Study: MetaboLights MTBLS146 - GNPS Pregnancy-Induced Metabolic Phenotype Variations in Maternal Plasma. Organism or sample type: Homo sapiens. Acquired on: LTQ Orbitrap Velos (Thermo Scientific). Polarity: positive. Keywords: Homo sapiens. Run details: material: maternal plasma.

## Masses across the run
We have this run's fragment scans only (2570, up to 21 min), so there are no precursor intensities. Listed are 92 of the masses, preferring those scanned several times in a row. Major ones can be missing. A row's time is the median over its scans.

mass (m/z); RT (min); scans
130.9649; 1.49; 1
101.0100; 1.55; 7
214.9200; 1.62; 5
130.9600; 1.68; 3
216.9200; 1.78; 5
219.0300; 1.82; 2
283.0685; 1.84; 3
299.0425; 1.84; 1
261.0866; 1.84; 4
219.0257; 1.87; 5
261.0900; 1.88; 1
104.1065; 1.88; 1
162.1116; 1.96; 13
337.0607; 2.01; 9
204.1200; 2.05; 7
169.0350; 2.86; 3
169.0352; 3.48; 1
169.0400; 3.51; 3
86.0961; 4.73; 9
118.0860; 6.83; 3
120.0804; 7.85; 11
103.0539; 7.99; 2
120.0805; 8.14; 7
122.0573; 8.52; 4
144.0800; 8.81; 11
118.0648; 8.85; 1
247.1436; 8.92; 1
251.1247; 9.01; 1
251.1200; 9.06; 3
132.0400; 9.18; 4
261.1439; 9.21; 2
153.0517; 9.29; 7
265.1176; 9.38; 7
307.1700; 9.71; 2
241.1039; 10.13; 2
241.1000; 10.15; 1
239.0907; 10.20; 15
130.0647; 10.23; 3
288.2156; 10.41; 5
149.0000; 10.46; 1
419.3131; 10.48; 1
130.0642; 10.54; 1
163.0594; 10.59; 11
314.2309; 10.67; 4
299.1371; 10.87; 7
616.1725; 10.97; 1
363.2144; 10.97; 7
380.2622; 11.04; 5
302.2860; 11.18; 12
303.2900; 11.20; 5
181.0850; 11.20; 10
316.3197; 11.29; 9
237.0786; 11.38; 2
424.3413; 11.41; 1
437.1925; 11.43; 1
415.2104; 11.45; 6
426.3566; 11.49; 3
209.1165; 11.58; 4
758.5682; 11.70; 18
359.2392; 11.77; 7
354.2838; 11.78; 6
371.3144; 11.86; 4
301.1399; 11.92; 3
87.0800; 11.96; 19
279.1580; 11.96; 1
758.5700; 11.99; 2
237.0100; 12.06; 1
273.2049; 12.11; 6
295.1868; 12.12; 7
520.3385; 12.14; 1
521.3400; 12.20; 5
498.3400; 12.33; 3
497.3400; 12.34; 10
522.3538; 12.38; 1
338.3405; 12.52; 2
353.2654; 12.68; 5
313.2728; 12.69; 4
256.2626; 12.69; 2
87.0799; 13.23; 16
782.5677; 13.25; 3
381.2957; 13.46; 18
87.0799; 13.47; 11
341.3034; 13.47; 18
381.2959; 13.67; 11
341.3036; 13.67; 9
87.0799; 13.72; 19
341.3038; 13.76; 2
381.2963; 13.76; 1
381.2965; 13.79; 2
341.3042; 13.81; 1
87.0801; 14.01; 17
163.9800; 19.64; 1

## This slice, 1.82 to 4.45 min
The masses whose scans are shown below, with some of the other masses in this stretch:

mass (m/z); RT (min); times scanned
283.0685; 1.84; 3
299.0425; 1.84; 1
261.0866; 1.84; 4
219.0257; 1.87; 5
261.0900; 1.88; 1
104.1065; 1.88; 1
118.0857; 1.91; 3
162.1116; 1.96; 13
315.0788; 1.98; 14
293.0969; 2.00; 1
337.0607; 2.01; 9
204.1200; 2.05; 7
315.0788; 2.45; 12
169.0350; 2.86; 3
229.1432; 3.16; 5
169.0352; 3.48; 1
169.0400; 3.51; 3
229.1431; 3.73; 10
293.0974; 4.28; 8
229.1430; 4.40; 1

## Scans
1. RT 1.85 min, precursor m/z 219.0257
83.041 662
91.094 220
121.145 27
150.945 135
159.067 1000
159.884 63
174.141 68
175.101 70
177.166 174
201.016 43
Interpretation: Reads as inorganic or metal-containing ion. This scan alone may not settle the call.

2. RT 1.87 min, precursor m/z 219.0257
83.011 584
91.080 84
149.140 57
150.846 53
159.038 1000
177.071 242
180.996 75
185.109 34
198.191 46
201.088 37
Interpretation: Reads as inorganic or metal-containing ion. This scan alone may not settle the call.

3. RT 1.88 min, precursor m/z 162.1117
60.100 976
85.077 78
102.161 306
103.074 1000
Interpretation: Ion formula probably C7H16NO3+. This scan alone may not settle the call. Some main peaks are unassigned, so the spectrum may be mixed.

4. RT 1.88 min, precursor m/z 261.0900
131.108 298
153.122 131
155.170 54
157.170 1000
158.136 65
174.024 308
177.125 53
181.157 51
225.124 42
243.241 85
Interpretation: Ion formula probably C8H18N2NaO4S+. This scan alone may not settle the call. Some main peaks are unassigned, so the spectrum may be mixed.

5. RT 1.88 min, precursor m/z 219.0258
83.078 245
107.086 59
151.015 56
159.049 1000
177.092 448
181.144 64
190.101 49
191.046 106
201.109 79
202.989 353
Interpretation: Reads as inorganic or metal-containing ion. This scan alone may not settle the call.

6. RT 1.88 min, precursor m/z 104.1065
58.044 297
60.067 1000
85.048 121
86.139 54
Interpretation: The ion is C5H14NO+. This scan alone may not settle the call. Some main peaks are unassigned, so the spectrum may be mixed.

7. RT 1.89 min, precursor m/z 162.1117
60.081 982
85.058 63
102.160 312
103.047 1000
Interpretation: Ion formula probably C7H16NO3+. This scan alone may not settle the call. Some main peaks are unassigned, so the spectrum may be mixed.

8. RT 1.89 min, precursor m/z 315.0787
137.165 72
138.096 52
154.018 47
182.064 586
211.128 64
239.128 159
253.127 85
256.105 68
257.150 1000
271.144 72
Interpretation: Ion formula probably C10H16N2NaO8+. This scan alone may not settle the call. Some main peaks are unassigned, so the spectrum may be mixed.

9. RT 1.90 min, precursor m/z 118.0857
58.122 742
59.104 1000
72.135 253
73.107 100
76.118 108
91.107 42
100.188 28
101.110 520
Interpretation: The ion is C5H12NO2+. This scan alone may not settle the call. Some main peaks are unassigned, so the spectrum may be mixed.

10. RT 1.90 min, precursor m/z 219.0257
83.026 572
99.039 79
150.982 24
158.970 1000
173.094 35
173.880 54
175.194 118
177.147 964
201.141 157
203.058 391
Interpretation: Reads as inorganic or metal-containing ion. This scan alone may not settle the call.

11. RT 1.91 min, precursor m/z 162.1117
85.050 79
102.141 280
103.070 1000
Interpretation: Ion formula probably C7H16NO3+. This scan alone may not settle the call. Some main peaks are unassigned, so the spectrum may be mixed.

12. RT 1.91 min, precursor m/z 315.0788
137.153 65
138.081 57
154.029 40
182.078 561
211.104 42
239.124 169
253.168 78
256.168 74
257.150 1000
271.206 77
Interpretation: Ion formula probably C10H16N2NaO8+. This scan alone may not settle the call. Some main peaks are unassigned, so the spectrum may be mixed.

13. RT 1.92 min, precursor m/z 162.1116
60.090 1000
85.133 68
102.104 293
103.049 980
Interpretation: The ion is C7H16NO3+. This scan alone may not settle the call. Some main peaks are unassigned, so the spectrum may be mixed.

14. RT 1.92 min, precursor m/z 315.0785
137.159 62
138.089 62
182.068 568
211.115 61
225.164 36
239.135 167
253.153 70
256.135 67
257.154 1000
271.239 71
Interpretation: Ion formula probably C10H16N2NaO8+. This scan alone may not settle the call. Some main peaks are unassigned, so the spectrum may be mixed.

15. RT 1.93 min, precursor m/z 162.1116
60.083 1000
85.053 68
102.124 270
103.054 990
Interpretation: Ion formula probably C7H16NO3+. This scan alone may not settle the call. Some main peaks are unassigned, so the spectrum may be mixed.

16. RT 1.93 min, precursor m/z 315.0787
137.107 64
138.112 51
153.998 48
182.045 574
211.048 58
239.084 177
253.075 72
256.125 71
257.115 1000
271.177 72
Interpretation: The ion is C10H16N2NaO8+. This scan alone may not settle the call. Some main peaks are unassigned, so the spectrum may be mixed.

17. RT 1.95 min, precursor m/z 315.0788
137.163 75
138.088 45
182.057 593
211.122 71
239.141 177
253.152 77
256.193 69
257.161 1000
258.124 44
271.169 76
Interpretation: The ion is C10H16N2NaO8+. This scan alone may not settle the call. Some main peaks are unassigned, so the spectrum may be mixed.

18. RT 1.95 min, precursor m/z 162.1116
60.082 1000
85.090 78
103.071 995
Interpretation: Ion formula probably C7H16NO3+.
Peak formulas, by exact mass:
- 60.082: C3H10N+ (C4H6O3 lost)

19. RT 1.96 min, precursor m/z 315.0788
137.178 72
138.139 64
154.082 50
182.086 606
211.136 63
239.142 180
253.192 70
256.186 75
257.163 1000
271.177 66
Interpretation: The ion is C10H16N2NaO8+. This scan alone may not settle the call. Some main peaks are unassigned, so the spectrum may be mixed.

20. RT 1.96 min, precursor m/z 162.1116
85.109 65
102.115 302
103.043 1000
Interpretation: Ion formula probably C7H16NO3+. This scan alone may not settle the call. Some main peaks are unassigned, so the spectrum may be mixed.

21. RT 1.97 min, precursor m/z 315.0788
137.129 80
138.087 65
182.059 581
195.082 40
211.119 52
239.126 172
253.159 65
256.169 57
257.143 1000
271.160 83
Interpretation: Ion formula probably C10H16N2NaO8+. This scan alone may not settle the call. Some main peaks are unassigned, so the spectrum may be mixed.

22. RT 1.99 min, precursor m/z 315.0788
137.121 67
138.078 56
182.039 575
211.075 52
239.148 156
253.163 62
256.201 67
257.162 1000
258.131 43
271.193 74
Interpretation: Ion formula probably C10H16N2NaO8+. This scan alone may not settle the call. Some main peaks are unassigned, so the spectrum may be mixed.

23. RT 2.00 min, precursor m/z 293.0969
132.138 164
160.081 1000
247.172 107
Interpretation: The ion is C10H17N2O8+. This scan alone may not settle the call.

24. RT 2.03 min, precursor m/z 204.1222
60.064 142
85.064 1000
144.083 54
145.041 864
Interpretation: The ion is C9H18NO4+. This scan alone may not settle the call. Some main peaks are unassigned, so the spectrum may be mixed.

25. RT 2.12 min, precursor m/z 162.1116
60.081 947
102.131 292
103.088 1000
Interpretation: Ion formula probably C7H16NO3+. This scan alone may not settle the call. Some main peaks are unassigned, so the spectrum may be mixed.

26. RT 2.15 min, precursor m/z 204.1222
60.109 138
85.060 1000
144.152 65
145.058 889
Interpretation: The ion is C9H18NO4+. This scan alone may not settle the call. Some main peaks are unassigned, so the spectrum may be mixed.

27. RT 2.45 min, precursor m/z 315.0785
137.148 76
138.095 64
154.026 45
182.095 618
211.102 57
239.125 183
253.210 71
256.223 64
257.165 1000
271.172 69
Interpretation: Ion formula probably C10H16N2NaO8+. This scan alone may not settle the call. Some main peaks are unassigned, so the spectrum may be mixed.

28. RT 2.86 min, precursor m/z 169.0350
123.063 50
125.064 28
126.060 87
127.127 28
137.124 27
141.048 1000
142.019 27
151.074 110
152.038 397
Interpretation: Ion formula probably C5H5N4O3+. This scan alone may not settle the call. Some main peaks are unassigned, so the spectrum may be mixed.

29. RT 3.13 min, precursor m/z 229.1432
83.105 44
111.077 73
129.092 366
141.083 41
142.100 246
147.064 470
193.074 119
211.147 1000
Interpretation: Ion formula probably C12H21O4+. This scan alone may not settle the call. Some main peaks are unassigned, so the spectrum may be mixed.

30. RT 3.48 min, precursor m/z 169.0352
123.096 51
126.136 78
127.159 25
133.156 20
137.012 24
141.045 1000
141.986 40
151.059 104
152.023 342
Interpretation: The ion is C5H5N4O3+. This scan alone may not settle the call. Some main peaks are unassigned, so the spectrum may be mixed.

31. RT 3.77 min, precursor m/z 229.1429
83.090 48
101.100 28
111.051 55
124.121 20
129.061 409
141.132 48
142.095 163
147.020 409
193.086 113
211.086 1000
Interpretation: Ion formula probably C12H21O4+. This scan alone may not settle the call. Some main peaks are unassigned, so the spectrum may be mixed.

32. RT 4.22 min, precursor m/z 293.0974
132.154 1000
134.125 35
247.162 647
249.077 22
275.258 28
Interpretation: Ion formula probably C10H17N2O8+. This ion alone may not settle the call. Some main peaks are unassigned, so the spectrum may be mixed.

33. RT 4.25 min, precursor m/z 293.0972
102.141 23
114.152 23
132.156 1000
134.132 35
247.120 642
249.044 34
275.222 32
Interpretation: Ion formula probably C10H17N2O8+. This ion alone may not settle the call. Some main peaks are unassigned, so the spectrum may be mixed.

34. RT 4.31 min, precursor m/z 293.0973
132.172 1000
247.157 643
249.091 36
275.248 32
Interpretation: Ion formula probably C10H17N2O8+. This ion alone may not settle the call. Some main peaks are unassigned, so the spectrum may be mixed.

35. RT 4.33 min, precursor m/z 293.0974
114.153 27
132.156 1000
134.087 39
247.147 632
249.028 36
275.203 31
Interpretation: Ion formula probably C10H17N2O8+. This ion alone may not settle the call. Some main peaks are unassigned, so the spectrum may be mixed.

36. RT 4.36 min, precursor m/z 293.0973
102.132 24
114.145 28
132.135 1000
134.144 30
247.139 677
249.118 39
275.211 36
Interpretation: Ion formula probably C10H17N2O8+. This ion alone may not settle the call. Some main peaks are unassigned, so the spectrum may be mixed.

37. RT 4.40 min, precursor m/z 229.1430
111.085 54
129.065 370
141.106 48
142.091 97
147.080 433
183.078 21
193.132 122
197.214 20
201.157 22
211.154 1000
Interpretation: Ion formula probably C12H21O4+. This scan alone may not settle the call. Some main peaks are unassigned, so the spectrum may be mixed.

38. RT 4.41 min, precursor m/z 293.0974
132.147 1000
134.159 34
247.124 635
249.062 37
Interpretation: Ion formula probably C10H17N2O8+. This ion alone may not settle the call. Some main peaks are unassigned, so the spectrum may be mixed.

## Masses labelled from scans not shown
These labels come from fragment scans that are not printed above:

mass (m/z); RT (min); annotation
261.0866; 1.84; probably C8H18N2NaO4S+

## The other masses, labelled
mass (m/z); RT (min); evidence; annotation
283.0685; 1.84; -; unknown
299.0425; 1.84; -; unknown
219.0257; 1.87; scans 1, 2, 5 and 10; probably an inorganic or metal-containing ion
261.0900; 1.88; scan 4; tentatively C8H18N2NaO4S+ (the spectrum may be mixed)
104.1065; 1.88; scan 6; probably C5H14NO+ (the spectrum may be mixed)
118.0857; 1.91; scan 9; probably C5H12NO2+ (the spectrum may be mixed)
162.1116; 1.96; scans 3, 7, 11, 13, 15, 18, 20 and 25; tentatively C7H16NO3+ (the spectrum may be mixed)
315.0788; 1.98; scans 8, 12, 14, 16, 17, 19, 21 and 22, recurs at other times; tentatively C10H16N2NaO8+ (the spectrum may be mixed) (perhaps background, or a peak's tail)
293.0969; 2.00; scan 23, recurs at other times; probably C10H17N2O8+ (perhaps background, or a peak's tail)
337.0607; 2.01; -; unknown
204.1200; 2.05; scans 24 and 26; probably C9H18NO4+ (the spectrum may be mixed)
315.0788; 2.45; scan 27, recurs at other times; tentatively C10H16N2NaO8+ (the spectrum may be mixed) (perhaps background, or a peak's tail)
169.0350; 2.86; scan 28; tentatively C5H5N4O3+ (the spectrum may be mixed)
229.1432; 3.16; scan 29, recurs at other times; tentatively C12H21O4+ (the spectrum may be mixed) (perhaps background, or a peak's tail)
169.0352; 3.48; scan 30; probably C5H5N4O3+ (the spectrum may be mixed)
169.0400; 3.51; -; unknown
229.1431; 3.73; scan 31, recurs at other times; tentatively C12H21O4+ (the spectrum may be mixed) (perhaps background, or a peak's tail)
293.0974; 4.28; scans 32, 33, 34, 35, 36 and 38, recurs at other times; tentatively C10H17N2O8+ (the spectrum may be mixed) (perhaps background, or a peak's tail)
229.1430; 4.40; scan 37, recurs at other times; tentatively C12H21O4+ (the spectrum may be mixed) (perhaps background, or a peak's tail)